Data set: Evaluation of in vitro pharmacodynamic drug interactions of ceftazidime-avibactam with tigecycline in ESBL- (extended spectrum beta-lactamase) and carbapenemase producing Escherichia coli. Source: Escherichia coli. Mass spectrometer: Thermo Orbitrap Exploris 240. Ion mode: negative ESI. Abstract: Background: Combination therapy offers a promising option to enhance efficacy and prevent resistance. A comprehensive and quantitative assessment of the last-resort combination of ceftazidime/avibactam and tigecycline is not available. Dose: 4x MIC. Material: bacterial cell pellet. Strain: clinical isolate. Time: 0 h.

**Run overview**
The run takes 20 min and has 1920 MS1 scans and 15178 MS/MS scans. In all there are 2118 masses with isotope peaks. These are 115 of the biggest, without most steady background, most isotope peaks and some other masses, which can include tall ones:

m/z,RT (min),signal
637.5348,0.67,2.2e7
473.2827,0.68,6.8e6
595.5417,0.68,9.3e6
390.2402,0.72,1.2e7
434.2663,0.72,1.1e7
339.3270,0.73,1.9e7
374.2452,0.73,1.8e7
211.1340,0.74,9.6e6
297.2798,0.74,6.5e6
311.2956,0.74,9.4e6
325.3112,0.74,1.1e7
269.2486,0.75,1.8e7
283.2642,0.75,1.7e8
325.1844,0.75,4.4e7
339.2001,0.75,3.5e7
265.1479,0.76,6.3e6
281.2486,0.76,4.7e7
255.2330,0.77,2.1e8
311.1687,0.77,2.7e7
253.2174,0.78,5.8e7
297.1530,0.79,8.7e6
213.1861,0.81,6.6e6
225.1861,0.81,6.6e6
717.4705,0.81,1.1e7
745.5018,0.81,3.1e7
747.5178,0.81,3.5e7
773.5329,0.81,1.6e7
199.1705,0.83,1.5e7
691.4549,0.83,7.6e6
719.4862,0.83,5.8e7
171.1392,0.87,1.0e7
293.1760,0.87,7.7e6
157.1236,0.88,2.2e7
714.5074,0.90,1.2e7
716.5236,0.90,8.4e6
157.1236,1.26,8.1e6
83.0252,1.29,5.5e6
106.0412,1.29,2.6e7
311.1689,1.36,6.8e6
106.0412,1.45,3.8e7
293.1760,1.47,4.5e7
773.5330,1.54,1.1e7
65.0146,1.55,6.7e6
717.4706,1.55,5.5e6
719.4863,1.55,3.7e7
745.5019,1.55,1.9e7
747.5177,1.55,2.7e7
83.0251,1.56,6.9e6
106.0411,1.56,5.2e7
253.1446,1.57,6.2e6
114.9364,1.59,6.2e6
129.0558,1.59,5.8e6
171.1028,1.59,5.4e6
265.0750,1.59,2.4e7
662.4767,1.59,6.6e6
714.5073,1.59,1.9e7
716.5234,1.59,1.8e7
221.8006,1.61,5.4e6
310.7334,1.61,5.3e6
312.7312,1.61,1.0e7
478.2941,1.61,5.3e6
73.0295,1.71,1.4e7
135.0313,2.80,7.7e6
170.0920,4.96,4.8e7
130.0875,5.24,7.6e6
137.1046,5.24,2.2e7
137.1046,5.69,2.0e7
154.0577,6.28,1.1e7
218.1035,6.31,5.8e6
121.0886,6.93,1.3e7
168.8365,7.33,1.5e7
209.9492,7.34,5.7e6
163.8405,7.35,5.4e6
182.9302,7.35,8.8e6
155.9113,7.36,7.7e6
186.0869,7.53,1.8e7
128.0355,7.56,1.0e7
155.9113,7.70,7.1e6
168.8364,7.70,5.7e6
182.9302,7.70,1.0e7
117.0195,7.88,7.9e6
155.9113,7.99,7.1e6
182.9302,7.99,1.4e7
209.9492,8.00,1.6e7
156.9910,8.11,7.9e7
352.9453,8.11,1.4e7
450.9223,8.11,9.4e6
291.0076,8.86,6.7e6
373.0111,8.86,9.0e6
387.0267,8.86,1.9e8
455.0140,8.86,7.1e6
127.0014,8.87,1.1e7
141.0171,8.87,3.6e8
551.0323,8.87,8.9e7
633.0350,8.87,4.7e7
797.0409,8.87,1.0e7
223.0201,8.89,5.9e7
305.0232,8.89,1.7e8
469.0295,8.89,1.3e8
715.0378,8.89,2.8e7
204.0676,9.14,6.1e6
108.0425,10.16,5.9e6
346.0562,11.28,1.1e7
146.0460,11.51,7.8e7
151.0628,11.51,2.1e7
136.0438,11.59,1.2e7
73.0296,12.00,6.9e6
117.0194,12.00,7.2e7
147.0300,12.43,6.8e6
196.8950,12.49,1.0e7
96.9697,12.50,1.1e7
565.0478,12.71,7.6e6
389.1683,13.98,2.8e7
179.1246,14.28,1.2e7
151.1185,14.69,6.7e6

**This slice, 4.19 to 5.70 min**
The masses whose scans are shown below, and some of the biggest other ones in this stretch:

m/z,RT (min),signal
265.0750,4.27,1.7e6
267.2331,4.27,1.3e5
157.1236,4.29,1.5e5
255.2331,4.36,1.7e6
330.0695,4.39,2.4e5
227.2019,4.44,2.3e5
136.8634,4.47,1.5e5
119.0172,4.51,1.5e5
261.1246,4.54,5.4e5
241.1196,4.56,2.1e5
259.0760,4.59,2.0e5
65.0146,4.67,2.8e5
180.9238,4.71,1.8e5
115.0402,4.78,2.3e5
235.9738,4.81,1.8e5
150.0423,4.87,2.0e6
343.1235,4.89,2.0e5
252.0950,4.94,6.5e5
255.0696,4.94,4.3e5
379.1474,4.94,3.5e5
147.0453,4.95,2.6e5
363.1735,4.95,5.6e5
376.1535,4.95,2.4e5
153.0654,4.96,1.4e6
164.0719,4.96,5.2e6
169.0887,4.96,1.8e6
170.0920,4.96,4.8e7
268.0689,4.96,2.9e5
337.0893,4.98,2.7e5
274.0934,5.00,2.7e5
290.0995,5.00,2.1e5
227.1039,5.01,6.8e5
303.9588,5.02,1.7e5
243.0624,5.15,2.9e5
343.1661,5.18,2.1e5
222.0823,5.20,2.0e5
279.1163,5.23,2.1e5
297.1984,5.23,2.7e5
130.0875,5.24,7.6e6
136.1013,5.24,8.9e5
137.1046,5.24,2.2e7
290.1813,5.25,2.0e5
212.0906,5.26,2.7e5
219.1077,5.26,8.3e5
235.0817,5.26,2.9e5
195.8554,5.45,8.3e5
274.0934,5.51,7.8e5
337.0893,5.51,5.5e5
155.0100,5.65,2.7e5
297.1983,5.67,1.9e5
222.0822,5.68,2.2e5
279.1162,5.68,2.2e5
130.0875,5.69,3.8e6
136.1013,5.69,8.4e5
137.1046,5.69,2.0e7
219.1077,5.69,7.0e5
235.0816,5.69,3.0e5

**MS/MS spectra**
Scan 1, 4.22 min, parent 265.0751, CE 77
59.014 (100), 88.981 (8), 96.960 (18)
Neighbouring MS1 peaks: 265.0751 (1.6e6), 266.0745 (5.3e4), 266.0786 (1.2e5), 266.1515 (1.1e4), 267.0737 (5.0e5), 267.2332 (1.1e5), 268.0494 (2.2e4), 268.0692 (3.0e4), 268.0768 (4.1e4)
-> Tentative composition C10H17O6S-.
Assigned peaks:
96.960: HO4S-
59.014: C2H3O2-

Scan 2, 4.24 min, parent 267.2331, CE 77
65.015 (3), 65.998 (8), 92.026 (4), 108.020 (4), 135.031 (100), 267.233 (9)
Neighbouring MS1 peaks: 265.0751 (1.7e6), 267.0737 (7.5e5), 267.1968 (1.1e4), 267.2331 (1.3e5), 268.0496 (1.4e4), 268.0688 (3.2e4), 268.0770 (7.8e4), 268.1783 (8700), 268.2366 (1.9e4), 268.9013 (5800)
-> Tentative composition C17H31O2-. Much of the strong signal is not assigned to this ion. The spectrum may be mixed.

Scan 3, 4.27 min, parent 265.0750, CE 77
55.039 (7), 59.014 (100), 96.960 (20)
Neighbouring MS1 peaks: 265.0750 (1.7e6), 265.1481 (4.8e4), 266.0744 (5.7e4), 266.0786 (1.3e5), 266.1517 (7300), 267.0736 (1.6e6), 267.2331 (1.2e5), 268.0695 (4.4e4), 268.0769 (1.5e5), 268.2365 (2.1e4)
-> Tentative composition C10H17O6S-.
Assigned peaks:
96.960: HO4S-
59.014: C2H3O2-

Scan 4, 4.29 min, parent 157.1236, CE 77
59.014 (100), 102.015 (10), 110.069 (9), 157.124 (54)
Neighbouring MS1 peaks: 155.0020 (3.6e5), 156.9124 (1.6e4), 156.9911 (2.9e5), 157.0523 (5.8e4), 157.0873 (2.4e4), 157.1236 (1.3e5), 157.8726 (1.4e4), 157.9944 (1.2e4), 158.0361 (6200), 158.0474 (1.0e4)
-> Likely formula C9H18O2 ([M-H]-, ion C9H17O2-). The spectrum may be mixed.
Chance of each structure for C9H18O2 [M-H]-:
Heptyl acetate, CCCCCCCOC(C)=O: 0.28
something else: 0.72
Assigned peaks:
157.124: precursor
59.014: C2H3O2- (loss of C7H14)

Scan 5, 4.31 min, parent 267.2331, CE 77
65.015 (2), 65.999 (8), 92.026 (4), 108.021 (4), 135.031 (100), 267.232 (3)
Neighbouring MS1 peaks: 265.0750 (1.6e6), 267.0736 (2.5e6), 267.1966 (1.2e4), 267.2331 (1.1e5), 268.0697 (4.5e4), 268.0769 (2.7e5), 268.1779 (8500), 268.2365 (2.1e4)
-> Tentative composition C17H31O2-. Much of the strong signal is not assigned to this ion. The spectrum may be mixed.

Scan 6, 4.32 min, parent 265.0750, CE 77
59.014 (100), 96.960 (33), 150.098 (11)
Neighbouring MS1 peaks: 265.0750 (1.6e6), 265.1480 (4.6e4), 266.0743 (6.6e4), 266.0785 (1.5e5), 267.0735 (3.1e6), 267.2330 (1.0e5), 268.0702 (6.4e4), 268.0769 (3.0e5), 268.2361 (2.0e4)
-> Tentative composition C10H17O6S-.
Assigned peaks:
96.960: HO4S-
59.014: C2H3O2-

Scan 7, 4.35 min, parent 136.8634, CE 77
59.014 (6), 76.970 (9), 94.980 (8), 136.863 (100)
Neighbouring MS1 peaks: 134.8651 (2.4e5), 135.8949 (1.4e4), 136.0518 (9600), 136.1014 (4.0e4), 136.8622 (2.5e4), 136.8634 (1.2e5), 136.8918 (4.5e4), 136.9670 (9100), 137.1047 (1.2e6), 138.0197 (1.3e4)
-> Likely inorganic or metal-containing ion. A better scan would help confirm this. The spectrum may be mixed.

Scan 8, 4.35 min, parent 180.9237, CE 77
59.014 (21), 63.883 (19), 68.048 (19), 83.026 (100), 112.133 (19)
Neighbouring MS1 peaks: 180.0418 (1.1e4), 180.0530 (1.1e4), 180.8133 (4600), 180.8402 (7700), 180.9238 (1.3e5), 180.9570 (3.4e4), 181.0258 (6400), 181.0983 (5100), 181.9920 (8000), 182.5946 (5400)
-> No confident formula. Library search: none.

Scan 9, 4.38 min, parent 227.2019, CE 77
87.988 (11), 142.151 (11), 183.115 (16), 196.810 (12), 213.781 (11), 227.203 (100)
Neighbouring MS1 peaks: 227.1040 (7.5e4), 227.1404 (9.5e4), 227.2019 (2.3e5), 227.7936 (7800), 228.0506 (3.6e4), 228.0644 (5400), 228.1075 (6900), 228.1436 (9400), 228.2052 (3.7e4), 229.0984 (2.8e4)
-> The ion is C14H27O2-.

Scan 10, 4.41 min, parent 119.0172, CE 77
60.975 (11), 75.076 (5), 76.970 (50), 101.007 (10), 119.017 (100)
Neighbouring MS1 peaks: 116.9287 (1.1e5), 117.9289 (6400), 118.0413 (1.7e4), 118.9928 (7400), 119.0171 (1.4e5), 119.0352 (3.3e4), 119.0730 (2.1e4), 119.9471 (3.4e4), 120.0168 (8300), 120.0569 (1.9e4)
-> Tentative composition C4H7O2S-.
Assigned peaks:
119.017: precursor
101.007: C4H5OS- (loss of H2O)
76.970: CHO2S- (loss of C3H6)
60.975: CHOS- (loss of C3H6O)

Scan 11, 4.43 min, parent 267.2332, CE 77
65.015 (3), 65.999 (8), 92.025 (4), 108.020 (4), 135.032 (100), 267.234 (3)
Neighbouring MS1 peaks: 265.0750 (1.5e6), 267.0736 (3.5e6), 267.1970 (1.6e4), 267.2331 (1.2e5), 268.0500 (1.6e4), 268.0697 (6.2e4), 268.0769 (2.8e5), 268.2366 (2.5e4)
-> Tentative composition C17H31O2-. Much of the strong signal is not assigned to this ion. The spectrum may be mixed.

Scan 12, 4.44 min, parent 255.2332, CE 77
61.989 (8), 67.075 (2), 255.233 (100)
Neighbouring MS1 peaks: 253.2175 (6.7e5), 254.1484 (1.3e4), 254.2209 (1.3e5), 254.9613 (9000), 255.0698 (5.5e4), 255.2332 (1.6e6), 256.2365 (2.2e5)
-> The ion is C16H31O2-. A better scan would help confirm this.

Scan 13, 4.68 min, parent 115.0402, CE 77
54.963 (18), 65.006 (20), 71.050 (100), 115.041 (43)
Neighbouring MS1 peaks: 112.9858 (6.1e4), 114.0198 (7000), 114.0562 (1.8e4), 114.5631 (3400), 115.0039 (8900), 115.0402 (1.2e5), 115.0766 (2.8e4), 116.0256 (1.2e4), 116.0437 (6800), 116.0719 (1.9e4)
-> Likely formula C5H8O3 ([M-H]-, ion C5H7O3-).
Chance of each structure for C5H8O3 [M-H]-:
4-hydroxypent-2-enoic acid, CC(O)C=CC(=O)O: 0.14
3-Oxopentanoic acid, CCC(=O)CC(=O)O: 0.08
alpha-Ketoisovaleric acid, CC(C)C(=O)C(=O)O: 0.07
something else: 0.71
Assigned peaks:
115.041: precursor
71.050: C4H7O- (loss of CO2)

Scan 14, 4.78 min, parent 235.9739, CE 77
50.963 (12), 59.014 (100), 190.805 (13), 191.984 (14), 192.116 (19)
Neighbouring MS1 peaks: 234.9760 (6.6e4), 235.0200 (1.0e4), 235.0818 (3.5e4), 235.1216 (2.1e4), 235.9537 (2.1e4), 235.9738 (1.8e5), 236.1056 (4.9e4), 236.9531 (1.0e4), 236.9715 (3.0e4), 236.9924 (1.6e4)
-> Mass differences fit CO2 to 191.984. No confident formula. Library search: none.

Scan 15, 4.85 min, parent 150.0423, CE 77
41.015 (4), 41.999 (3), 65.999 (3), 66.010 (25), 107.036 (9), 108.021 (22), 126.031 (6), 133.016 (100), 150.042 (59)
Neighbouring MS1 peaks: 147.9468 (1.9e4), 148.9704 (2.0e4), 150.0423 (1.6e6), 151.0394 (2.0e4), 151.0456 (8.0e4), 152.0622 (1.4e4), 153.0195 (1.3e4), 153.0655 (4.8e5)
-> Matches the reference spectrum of guanine. Formula C5H5N5O, ion [M-H]-, structure c1(N)nc(=O)c2[nH]cnc2[nH]1.
Assigned peaks:
150.042: precursor
108.021: C4H2N3O- (loss of CH2N2)
107.036: C4H3N4- (loss of HNCO)

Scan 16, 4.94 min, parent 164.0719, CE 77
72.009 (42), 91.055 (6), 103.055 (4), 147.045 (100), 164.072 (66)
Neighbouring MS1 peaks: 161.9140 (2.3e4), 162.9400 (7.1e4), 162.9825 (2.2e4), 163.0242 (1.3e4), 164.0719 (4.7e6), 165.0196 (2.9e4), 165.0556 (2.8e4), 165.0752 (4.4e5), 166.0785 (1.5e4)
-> C9H11NO2, seen as [M-H]-; assigned to Phenylalanine, NC(Cc1ccccc1)C(=O)O.
Chance of each structure for C9H11NO2 [M-H]-:
Phenylalanine, NC(Cc1ccccc1)C(=O)O: 0.97
something else: 0.03
Assigned peaks:
164.072: precursor
147.045: C9H7O2- (loss of NH3)
91.055: C7H7- (piece *Cc1ccccc1)
72.009: C2H2NO2- (loss of C7H8)

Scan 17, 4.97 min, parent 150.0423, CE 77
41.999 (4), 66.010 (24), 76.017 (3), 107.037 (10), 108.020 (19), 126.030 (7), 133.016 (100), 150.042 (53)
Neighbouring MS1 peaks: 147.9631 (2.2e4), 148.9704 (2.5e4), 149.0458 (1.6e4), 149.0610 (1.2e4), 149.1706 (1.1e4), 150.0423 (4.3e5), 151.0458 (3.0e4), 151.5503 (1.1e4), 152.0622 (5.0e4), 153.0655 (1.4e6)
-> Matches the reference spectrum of guanine. Formula C5H5N5O, ion [M-H]-, structure c1nc2[nH]c(N)nc(=O)c2[nH]1.
Assigned peaks:
150.042: precursor
108.020: C4H2N3O- (loss of CH2N2)
107.037: C4H3N4- (loss of HNCO)

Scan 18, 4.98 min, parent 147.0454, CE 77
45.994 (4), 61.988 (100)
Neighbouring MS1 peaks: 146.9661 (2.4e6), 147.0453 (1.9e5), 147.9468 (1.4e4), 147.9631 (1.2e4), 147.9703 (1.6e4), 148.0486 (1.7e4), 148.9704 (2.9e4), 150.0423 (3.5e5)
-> Appears at about the same time as scan 16, which has this ion among its fragments, so it may be a piece broken off in the ion source. Without that clue: Tentative composition C9H7O2-. Much of the strong signal is not assigned to this ion. The spectrum may be mixed.

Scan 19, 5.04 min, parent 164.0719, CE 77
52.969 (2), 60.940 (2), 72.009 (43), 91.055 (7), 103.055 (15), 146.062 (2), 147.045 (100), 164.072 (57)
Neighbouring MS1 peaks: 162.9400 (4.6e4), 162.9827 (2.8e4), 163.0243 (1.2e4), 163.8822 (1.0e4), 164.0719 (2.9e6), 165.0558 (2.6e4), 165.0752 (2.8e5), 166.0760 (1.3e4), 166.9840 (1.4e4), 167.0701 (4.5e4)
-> C9H11NO2, seen as [M-H]-; assigned to Phenylalanine, NC(Cc1ccccc1)C(=O)O. Likely class: Carboxylic acids and derivatives.
Chance of each structure for C9H11NO2 [M-H]-:
Phenylalanine, NC(Cc1ccccc1)C(=O)O: 0.97
something else: 0.03
Assigned peaks:
164.072: precursor
147.045: C9H7O2- (loss of NH3)
103.055: C8H7- (loss of CH3NO2)
91.055: C7H7- (piece *Cc1ccccc1)
72.009: C2H2NO2- (loss of C7H8)

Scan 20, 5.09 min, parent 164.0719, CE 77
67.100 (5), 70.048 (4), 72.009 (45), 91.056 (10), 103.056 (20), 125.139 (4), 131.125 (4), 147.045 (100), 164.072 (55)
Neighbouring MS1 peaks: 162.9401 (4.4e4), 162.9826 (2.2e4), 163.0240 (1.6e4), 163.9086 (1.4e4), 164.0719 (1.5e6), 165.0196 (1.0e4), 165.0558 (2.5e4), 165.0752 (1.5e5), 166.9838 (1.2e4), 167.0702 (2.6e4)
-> C9H11NO2, seen as [M-H]-; assigned to Phenylalanine, NC(Cc1ccccc1)C(=O)O.
Chance of each structure for C9H11NO2 [M-H]-:
Phenylalanine, NC(Cc1ccccc1)C(=O)O: 0.96
something else: 0.04
Assigned peaks:
164.072: precursor
147.045: C9H7O2- (loss of NH3)
103.056: C8H7- (loss of CH3NO2)
91.056: C7H7- (piece *Cc1ccccc1)
72.009: C2H2NO2- (loss of C7H8)

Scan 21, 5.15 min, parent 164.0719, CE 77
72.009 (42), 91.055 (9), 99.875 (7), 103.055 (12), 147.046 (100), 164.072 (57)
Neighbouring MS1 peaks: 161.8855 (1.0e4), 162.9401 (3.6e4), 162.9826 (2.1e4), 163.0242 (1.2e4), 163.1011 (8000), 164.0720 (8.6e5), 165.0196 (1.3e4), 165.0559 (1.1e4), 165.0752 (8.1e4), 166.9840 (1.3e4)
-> C9H11NO2, seen as [M-H]-; assigned to Phenylalanine, NC(Cc1ccccc1)C(=O)O.
Chance of each structure for C9H11NO2 [M-H]-:
Phenylalanine, NC(Cc1ccccc1)C(=O)O: 0.97
something else: 0.03
Assigned peaks:
164.072: precursor
147.046: C9H7O2- (loss of NH3)
103.055: C8H7- (loss of CH3NO2)
91.055: C7H7- (piece *Cc1ccccc1)
72.009: C2H2NO2- (loss of C7H8)

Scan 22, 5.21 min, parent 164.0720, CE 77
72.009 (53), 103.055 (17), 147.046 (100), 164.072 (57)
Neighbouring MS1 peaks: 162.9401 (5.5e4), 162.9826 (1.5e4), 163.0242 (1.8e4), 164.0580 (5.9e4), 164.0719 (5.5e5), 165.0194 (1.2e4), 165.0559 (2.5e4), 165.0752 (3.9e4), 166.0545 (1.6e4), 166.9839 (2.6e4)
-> C9H11NO2, seen as [M-H]-; assigned to Phenylalanine, NC(Cc1ccccc1)C(=O)O.
Chance of each structure for C9H11NO2 [M-H]-:
Phenylalanine, NC(Cc1ccccc1)C(=O)O: 0.97
something else: 0.03
Assigned peaks:
164.072: precursor
147.046: C9H7O2- (loss of NH3)
103.055: C8H7- (loss of CH3NO2)
72.009: C2H2NO2- (loss of C7H8)

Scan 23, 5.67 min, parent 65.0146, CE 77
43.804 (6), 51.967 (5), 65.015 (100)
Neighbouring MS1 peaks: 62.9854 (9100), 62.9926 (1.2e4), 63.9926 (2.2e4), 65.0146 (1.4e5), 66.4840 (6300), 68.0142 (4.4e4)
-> The ion is C3HN2-. A better scan would help confirm this.

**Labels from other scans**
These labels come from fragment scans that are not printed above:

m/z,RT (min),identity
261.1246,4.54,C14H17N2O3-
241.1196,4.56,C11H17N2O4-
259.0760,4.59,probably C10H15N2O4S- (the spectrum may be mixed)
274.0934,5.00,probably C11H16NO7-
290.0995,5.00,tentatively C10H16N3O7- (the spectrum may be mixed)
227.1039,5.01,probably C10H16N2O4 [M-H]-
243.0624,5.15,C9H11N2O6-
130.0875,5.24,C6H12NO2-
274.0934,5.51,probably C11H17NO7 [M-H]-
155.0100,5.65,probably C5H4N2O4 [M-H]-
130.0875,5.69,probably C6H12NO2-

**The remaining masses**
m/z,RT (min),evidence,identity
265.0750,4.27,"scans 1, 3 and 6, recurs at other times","tentatively C10H17O6S- (perhaps background, or a peak's tail)"
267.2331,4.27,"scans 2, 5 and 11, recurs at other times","tentatively C17H31O2- (the spectrum may be mixed) (perhaps background, or a peak's tail)"
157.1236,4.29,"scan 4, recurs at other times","probably C9H18O2 [M-H]- (the spectrum may be mixed) (perhaps background, or a peak's tail)"
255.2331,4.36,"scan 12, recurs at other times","probably C16H31O2- (perhaps background, or a peak's tail)"
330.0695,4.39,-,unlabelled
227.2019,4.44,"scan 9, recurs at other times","probably C14H27O2- (perhaps background, or a peak's tail)"
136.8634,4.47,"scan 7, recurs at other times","probably an inorganic or metal-containing ion (perhaps background, or a peak's tail)"
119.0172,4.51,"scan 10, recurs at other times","tentatively C4H7O2S- (perhaps background, or a peak's tail)"
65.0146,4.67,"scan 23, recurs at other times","probably C3HN2- (perhaps background, or a peak's tail)"
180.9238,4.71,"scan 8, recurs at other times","unlabelled (perhaps background, or a peak's tail)"
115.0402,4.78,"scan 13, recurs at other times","probably C5H8O3 [M-H]- (perhaps background, or a peak's tail)"
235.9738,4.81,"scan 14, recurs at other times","unlabelled (perhaps background, or a peak's tail)"
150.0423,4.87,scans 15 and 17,"putatively guanine, C5H5N5O [M-H]-"
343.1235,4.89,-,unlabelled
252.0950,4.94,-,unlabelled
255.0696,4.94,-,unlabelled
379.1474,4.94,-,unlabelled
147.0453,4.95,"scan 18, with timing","C9H7O2-, probably an in-source fragment of the molecule that gives 164.0719 (Phenylalanine)"
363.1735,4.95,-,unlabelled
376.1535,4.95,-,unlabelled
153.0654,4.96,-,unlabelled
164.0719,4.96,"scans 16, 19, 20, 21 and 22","Phenylalanine, C9H11NO2 [M-H]-"
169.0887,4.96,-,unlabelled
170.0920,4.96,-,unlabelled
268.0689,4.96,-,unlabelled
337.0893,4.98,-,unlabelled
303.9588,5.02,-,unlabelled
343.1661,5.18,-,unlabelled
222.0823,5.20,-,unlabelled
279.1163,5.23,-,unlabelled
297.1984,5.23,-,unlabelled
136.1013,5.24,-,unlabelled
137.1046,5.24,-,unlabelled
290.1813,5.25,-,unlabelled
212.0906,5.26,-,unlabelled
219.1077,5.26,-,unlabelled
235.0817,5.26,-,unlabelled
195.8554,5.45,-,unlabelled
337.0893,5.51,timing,probably [M+NO3]- of the molecule that gives 274.0934 (C11H17NO7)
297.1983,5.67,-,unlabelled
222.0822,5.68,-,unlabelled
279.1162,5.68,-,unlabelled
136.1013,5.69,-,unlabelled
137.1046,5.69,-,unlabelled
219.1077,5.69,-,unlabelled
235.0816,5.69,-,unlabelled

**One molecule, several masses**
- At 4.96 min, 2 masses probably come from one molecule, Phenylalanine (C9H11NO2): 164.0719 [M-H]- and 147.0453 fragment.
- At 5.51 min, 2 masses probably come from one molecule, C11H17NO7: 274.0934 [M-H]- and 337.0893 [M+NO3]-.